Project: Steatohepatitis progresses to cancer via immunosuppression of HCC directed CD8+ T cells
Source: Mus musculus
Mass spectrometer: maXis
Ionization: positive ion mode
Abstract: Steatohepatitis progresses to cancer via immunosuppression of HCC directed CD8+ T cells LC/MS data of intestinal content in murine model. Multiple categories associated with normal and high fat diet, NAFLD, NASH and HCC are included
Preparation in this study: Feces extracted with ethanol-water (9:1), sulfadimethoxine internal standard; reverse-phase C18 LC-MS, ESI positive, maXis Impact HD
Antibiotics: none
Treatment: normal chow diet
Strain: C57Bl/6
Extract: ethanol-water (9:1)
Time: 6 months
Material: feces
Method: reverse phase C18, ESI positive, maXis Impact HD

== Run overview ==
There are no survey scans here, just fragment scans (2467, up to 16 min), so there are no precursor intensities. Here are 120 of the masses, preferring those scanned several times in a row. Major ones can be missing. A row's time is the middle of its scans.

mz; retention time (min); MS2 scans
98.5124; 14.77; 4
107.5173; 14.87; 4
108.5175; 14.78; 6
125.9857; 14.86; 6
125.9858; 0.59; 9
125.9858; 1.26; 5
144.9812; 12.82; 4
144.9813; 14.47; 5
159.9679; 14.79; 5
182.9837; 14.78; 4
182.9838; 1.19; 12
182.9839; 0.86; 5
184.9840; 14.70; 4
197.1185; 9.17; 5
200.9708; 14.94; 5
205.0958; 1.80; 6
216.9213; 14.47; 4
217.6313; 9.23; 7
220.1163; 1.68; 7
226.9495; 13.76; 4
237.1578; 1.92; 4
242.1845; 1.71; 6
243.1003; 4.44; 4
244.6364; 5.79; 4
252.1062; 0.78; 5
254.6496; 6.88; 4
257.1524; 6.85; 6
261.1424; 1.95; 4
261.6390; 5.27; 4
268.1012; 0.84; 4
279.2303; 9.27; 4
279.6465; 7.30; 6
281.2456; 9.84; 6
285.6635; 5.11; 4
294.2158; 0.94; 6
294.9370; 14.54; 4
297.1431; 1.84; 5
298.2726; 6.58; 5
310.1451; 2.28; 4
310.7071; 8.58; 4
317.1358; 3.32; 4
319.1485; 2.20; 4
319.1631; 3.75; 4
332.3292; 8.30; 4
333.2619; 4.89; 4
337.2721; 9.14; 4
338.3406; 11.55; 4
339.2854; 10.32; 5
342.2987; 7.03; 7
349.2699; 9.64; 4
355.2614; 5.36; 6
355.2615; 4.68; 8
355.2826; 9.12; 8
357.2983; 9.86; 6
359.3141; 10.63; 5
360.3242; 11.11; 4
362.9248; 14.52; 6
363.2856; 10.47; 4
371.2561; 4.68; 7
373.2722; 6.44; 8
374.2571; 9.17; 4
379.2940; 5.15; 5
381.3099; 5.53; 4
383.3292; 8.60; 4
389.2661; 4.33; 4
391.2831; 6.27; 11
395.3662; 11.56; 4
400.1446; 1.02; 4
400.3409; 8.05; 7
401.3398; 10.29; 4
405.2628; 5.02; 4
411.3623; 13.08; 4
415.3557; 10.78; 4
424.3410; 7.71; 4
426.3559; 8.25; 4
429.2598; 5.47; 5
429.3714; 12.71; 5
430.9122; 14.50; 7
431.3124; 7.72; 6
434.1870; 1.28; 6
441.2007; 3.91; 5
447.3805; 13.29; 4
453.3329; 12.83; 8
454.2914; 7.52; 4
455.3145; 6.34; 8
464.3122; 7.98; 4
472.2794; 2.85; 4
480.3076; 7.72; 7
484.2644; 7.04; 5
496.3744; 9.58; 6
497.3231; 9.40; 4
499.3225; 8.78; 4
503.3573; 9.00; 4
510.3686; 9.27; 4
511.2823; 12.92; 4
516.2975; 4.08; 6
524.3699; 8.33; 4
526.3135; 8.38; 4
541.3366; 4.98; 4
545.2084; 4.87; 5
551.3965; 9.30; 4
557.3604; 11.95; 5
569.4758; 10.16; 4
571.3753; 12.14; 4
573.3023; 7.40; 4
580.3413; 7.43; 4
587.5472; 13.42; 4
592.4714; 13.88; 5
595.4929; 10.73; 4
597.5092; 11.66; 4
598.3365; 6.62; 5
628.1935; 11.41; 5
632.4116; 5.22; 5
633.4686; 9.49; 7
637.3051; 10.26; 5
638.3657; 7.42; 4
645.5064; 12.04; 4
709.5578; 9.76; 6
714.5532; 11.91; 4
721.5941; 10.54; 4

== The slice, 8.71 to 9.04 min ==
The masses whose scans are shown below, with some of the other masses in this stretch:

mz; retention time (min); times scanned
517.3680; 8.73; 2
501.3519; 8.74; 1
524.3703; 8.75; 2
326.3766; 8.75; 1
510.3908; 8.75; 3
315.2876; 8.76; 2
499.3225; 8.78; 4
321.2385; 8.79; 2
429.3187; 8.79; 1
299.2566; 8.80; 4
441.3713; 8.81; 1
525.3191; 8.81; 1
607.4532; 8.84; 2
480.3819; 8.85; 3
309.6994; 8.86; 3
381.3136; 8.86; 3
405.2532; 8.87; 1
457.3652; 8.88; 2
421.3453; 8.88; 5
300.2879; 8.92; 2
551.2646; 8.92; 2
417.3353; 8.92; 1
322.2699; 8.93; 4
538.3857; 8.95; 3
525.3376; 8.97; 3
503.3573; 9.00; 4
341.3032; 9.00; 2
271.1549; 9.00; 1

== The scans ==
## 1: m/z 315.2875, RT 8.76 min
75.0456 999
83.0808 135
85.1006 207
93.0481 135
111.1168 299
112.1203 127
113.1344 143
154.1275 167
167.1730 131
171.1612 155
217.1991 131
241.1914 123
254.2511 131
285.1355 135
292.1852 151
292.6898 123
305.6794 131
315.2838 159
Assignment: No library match. Formula: undetermined. Fragments with one fitting formula: 111.1168 C8H15+, 85.1006 C6H13+.

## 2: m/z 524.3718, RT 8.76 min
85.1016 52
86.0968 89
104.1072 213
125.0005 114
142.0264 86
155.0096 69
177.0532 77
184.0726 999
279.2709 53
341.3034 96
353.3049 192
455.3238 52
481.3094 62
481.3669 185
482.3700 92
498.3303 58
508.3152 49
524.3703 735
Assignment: Tentative composition C26H55NO7P+. Confidence 0.86.
Peaks:
  m/z 85.1016 C6H13+
  m/z 86.0968 C5H12N+
  m/z 104.1072 C5H14NO+
  m/z 125.0005 C2H6O4P+
  m/z 155.0096 C3H8O5P+
  m/z 177.0532 C10H9O3+
  m/z 341.3034 C21H41O3+ (C5H14NO4P lost)
  m/z 353.3049 C22H41O3+
  m/z 481.3669 C25H54O6P+ (HNCO lost)
  m/z 524.3703 precursor

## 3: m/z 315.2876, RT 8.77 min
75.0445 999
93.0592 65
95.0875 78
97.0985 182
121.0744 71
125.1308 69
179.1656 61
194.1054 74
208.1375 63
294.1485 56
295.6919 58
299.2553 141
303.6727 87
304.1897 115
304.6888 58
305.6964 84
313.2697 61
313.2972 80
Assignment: Tentative composition C19H39O3+. Confidence 0.57.
Peaks:
  m/z 75.0445 C3H7O2+
  m/z 125.1308 C9H17+ (C10H22O3 lost)
  m/z 299.2553 C18H35O3+ (CH4 lost)

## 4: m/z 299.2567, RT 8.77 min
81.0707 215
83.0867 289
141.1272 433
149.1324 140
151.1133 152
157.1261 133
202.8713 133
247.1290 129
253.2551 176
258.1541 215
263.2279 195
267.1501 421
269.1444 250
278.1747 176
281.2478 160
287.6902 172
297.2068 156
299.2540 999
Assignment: The ion is C18H35O3+. Some main peaks are unassigned, so the spectrum may be mixed.

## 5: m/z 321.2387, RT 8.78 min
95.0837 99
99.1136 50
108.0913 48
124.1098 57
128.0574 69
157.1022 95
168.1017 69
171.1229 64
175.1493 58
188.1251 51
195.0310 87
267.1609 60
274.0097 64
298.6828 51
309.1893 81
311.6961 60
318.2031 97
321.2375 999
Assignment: Tentative composition C20H33O3+. This scan alone may not settle the call.

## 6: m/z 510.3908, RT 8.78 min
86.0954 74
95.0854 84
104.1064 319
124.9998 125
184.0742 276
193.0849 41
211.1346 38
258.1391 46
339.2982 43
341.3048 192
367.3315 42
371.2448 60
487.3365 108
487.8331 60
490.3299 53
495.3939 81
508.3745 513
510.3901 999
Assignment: C26H57NO6P+; most likely C26H56NO6P as [M+H]+. No structure assigned.

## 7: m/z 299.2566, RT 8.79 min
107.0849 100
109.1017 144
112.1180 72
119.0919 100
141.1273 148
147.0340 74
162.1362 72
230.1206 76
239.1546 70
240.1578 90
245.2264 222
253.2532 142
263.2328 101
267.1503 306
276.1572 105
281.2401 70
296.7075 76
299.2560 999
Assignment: Tentative composition C18H35O3+.

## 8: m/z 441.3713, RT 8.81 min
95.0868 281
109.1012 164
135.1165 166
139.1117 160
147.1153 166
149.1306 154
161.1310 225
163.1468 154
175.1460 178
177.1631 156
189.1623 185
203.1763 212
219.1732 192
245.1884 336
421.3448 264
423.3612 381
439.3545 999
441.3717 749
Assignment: C30H49O2+; most likely C30H48O2 as [M+H]+. No structure assigned. Confidence 0.85.
Peaks:
  m/z 95.0868 C7H11+
  m/z 109.1012 C8H13+
  m/z 135.1165 C10H15+
  m/z 139.1117 C9H15O+
  m/z 147.1153 C11H15+
  m/z 149.1306 C11H17+
  m/z 161.1310 C12H17+
  m/z 163.1468 C12H19+
  m/z 175.1460 C13H19+
  m/z 177.1631 C13H21+
  m/z 189.1623 C14H21+
  m/z 203.1763 C15H23+
  m/z 219.1732 C15H23O+
  m/z 245.1884 C17H25O+ (C13H24O lost)
  m/z 423.3612 C30H47O+ (H2O lost)
  m/z 441.3717 precursor
Chance of each structure for C30H48O2 [M+H]+:
  45% Soyaspongenol C, CC1(C)C=CC2(C)CCC3(C)C(=CCC4C5(C)CCC(O)C(C)(CO)C5CCC43C)C2C1
  15% Karounidiol, CC1(CO)CCC2(C)CCC3(C)C4=CCC5C(C)(CCC(O)C5(C)C)C4=CCC3(C)C2C1
  3% CC1(CO)CCC2(C)CCC3(C)C(=C2C1)C=CC1C2(C)CCC(O)C(C)(C)C2CCC13C
  37% something else

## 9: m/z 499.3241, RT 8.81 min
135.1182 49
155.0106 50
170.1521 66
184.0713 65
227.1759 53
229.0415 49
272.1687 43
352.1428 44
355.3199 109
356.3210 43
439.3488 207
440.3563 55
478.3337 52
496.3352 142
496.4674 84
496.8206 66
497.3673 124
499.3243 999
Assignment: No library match. Formula: undetermined.

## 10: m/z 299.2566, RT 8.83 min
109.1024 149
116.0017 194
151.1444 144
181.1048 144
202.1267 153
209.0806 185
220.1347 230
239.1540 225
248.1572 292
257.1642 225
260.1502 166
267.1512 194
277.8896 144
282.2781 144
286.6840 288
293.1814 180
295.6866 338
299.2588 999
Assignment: Tentative composition C18H35O3+. Some main peaks are unassigned, so the spectrum may be mixed.

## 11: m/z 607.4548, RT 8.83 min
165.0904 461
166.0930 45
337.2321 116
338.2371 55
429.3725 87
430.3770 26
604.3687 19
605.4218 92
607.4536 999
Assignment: Tentative composition C36H63O7+. Confidence 0.57.
Peaks:
  m/z 165.0904 C10H13O2+
  m/z 337.2321 C20H33O4+
  m/z 429.3725 C29H49O2+ (C7H14O5 lost)
  m/z 607.4536 precursor

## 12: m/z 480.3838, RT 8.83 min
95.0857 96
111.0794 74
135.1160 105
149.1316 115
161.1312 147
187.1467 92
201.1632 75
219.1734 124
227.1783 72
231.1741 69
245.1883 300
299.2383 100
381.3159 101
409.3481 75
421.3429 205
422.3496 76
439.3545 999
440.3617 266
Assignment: Tentative composition C32H50NO2+. Another ion of the same compound would help confirm this. Confidence 0.68.
Peaks:
  m/z 95.0857 C7H11+
  m/z 111.0794 C7H11O+
  m/z 135.1160 C10H15+
  m/z 149.1316 C11H17+
  m/z 161.1312 C12H17+
  m/z 187.1467 C14H19+
  m/z 201.1632 C15H21+
  m/z 219.1734 C15H23O+
  m/z 227.1783 C17H23+
  m/z 231.1741 C16H23O+
  m/z 245.1883 C17H25O+
  m/z 299.2383 C21H31O+ (C11H19NO lost)
  m/z 381.3159 C27H41O+ (C5H9NO lost)
  m/z 409.3481 C29H45O+ (C3H5NO lost)
  m/z 421.3429 C30H45O+ (C2H5NO lost)
  m/z 439.3545 C30H47O2+ (C2H3N lost)

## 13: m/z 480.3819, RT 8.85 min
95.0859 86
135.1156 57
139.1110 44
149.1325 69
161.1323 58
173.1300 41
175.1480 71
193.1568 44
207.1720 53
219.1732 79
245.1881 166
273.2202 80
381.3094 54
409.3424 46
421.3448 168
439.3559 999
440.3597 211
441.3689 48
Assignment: Tentative composition C32H50NO2+. Another ion of the same compound would help confirm this. Confidence 0.73.
Peaks:
  m/z 95.0859 C7H11+
  m/z 135.1156 C10H15+
  m/z 139.1110 C9H15O+
  m/z 149.1325 C11H17+
  m/z 161.1323 C12H17+
  m/z 173.1300 C13H17+
  m/z 175.1480 C13H19+
  m/z 193.1568 C13H21O+
  m/z 207.1720 C14H23O+
  m/z 219.1732 C15H23O+
  m/z 245.1881 C17H25O+
  m/z 273.2202 C19H29O+
  m/z 381.3094 C27H41O+ (C5H9NO lost)
  m/z 409.3424 C29H45O+ (C3H5NO lost)
  m/z 421.3448 C30H45O+ (C2H5NO lost)
  m/z 439.3559 C30H47O2+ (C2H3N lost)
  m/z 441.3689 C30H49O2+ (C2HN lost)

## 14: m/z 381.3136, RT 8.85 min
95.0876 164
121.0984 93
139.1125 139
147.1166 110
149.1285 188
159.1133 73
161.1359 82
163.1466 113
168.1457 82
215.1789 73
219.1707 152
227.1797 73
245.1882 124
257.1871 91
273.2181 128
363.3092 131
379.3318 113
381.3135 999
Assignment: Tentative composition C27H41O+. This scan alone may not settle the call.

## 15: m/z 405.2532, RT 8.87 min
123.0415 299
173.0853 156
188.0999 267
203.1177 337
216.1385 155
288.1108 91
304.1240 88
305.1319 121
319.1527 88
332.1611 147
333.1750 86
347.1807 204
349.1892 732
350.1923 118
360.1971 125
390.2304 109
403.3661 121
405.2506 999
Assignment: Tentative composition C26H33N2O2+. This scan alone may not settle the call. Confidence 0.72.
Peaks:
  m/z 123.0415 C7H7O2+
  m/z 203.1177 C12H15N2O+
  m/z 216.1385 C14H18NO+ (C12H15NO lost)
  m/z 332.1611 C22H22NO2+ (C4H11N lost)
  m/z 349.1892 C22H25N2O2+ (C4H8 lost)
  m/z 360.1971 C24H26NO2+ (C2H7N lost)
  m/z 405.2506 precursor

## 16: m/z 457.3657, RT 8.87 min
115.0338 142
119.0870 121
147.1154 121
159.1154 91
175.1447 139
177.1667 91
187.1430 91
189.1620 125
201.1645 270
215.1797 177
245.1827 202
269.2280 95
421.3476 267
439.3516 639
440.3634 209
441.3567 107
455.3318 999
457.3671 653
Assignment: The ion is C30H49O3+. Confidence 0.94.
Peaks:
  m/z 147.1154 C11H15+
  m/z 159.1154 C12H15+
  m/z 189.1620 C14H21+
  m/z 201.1645 C15H21+
  m/z 215.1797 C16H23+
  m/z 269.2280 C20H29+ (C10H20O3 lost)
  m/z 421.3476 C30H45O+ (2 H2O lost)
  m/z 439.3516 C30H47O2+ (H2O lost)
  m/z 457.3671 precursor
Chance of each structure for C30H48O3 [M+H]+:
  10% CC(CC(O)C1OC1(C)C)C1=C2CCC3C4(C)CCC(=O)C(C)(C)C4CCC3(C)C2(C)CC1
  90% something else

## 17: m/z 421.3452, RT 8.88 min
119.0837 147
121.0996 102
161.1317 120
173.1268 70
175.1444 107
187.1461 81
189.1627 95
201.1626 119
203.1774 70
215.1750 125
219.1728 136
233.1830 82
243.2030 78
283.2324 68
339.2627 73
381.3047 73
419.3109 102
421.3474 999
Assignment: The ion is C30H45O+. This scan alone may not settle the call. Confidence 0.98.
Peaks:
  m/z 119.0837 C9H11+
  m/z 121.0996 C9H13+
  m/z 161.1317 C12H17+
  m/z 187.1461 C14H19+
  m/z 189.1627 C14H21+
  m/z 201.1626 C15H21+
  m/z 203.1774 C15H23+
  m/z 219.1728 C15H23O+
  m/z 339.2627 C24H35O+ (C6H10 lost)
  m/z 421.3474 precursor

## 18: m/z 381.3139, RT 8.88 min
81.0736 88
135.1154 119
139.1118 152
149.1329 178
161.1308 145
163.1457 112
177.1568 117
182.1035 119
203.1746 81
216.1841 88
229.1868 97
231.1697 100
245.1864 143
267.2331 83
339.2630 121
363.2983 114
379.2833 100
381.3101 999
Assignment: Tentative composition C27H41O+. This scan alone may not settle the call.

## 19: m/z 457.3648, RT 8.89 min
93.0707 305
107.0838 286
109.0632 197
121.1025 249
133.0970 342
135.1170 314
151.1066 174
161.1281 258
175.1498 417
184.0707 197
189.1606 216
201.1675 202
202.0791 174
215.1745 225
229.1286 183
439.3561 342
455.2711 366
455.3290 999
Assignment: Tentative composition C30H49O3+. Some main peaks are unassigned, so the spectrum may be mixed.

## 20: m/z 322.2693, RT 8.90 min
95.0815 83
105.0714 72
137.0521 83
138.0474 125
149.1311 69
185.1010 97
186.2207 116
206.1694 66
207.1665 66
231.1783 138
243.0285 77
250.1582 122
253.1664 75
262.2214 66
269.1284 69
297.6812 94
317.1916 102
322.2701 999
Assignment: Tentative composition C20H36NO2+. This scan alone may not settle the call.

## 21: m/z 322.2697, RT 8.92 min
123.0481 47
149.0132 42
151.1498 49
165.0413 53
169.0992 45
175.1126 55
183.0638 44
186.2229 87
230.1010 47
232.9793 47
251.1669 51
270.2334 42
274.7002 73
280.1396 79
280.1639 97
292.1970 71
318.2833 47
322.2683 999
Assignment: Tentative composition C20H36NO2+. This scan alone may not settle the call.

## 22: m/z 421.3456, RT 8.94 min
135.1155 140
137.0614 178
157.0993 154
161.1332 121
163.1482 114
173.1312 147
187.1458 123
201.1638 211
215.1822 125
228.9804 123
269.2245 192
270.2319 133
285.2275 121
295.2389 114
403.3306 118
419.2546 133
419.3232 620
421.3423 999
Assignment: The ion is C30H45O+. This scan alone may not settle the call.

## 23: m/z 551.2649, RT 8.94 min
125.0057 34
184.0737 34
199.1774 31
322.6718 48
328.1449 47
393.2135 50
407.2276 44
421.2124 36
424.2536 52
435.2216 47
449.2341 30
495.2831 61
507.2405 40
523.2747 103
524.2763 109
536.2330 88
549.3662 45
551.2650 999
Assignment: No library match. Formula: undetermined.

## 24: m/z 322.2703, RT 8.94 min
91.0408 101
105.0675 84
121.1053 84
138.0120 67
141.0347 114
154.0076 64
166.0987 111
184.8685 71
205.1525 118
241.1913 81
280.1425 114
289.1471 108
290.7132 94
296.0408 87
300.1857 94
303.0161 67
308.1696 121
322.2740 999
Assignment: Tentative composition C20H36NO2+. This scan alone may not settle the call.

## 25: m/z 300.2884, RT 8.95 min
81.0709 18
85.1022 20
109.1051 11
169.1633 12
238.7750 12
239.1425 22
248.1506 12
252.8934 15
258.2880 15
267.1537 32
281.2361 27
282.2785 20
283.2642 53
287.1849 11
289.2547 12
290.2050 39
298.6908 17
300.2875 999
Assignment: The ion is C18H38NO2+. May be an in-source fragment.

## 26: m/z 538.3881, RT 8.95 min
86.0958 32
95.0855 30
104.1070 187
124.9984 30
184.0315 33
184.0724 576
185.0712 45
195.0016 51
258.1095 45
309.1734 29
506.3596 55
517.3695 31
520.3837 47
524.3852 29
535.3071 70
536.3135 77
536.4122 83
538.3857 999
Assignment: C27H57NO7P+; most likely C27H56NO7P as [M+H]+. No structure assigned. Confidence 0.84.
Peaks:
  m/z 86.0958 C5H12N+
  m/z 95.0855 C7H11+
  m/z 104.1070 C5H14NO+
  m/z 124.9984 C2H6O4P+
  m/z 184.0724 C5H15NO4P+
  m/z 506.3596 C26H53NO6P+ (CH4O lost)
  m/z 538.3857 precursor

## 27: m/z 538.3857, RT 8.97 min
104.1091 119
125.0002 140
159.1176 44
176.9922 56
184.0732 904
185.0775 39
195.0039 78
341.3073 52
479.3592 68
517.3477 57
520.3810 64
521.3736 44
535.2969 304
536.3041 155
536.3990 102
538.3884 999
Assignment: A weak lead: LPC 19:0, C27H56NO7P, [M+H]+. Confidence 0.59.
Peaks:
  m/z 125.0002 C2H6O4P+
  m/z 159.1176 C12H15+
  m/z 176.9922 C5H6O5P+
  m/z 195.0039 C5H8O6P+
  m/z 538.3884 precursor

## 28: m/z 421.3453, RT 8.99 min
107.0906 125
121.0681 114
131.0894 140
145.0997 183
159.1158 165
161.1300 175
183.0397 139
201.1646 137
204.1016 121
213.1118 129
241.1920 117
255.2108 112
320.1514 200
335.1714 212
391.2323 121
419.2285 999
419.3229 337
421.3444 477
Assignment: The ion is C30H45O+. This scan alone may not settle the call. Some main peaks are unassigned, so the spectrum may be mixed.

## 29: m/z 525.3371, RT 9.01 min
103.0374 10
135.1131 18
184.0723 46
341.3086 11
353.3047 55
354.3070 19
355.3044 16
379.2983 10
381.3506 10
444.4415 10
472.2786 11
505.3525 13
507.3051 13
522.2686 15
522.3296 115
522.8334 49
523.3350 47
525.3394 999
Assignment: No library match. Formula: undetermined. Fragments with one fitting formula: 103.0374 C4H7O3+.

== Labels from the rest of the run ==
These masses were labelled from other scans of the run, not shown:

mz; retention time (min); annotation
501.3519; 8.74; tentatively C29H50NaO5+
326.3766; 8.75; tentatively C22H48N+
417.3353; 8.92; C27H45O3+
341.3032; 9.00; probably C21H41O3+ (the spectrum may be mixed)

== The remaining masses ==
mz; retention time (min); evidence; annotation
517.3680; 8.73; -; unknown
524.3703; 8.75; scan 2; tentatively C26H55NO7P+
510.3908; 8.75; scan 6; probably C26H56NO6P [M+H]+
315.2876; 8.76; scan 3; tentatively C19H39O3+
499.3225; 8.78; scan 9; unknown
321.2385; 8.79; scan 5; tentatively C20H33O3+
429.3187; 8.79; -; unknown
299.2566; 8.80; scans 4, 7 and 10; probably C18H35O3+ (the spectrum may be mixed)
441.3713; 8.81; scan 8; probably C30H48O2 [M+H]+
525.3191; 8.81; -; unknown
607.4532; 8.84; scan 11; tentatively C36H63O7+
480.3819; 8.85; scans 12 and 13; tentatively C32H50NO2+
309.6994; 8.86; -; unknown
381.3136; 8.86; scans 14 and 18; tentatively C27H41O+
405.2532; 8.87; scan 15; tentatively C26H33N2O2+
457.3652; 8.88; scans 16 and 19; C30H49O3+
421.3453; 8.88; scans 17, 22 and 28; probably C30H45O+
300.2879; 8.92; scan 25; probably C18H38NO2+
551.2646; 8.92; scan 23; unknown
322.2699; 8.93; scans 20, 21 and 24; tentatively C20H36NO2+
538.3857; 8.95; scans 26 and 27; tentatively LPC 19:0, C27H56NO7P [M+H]+
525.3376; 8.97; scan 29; unknown
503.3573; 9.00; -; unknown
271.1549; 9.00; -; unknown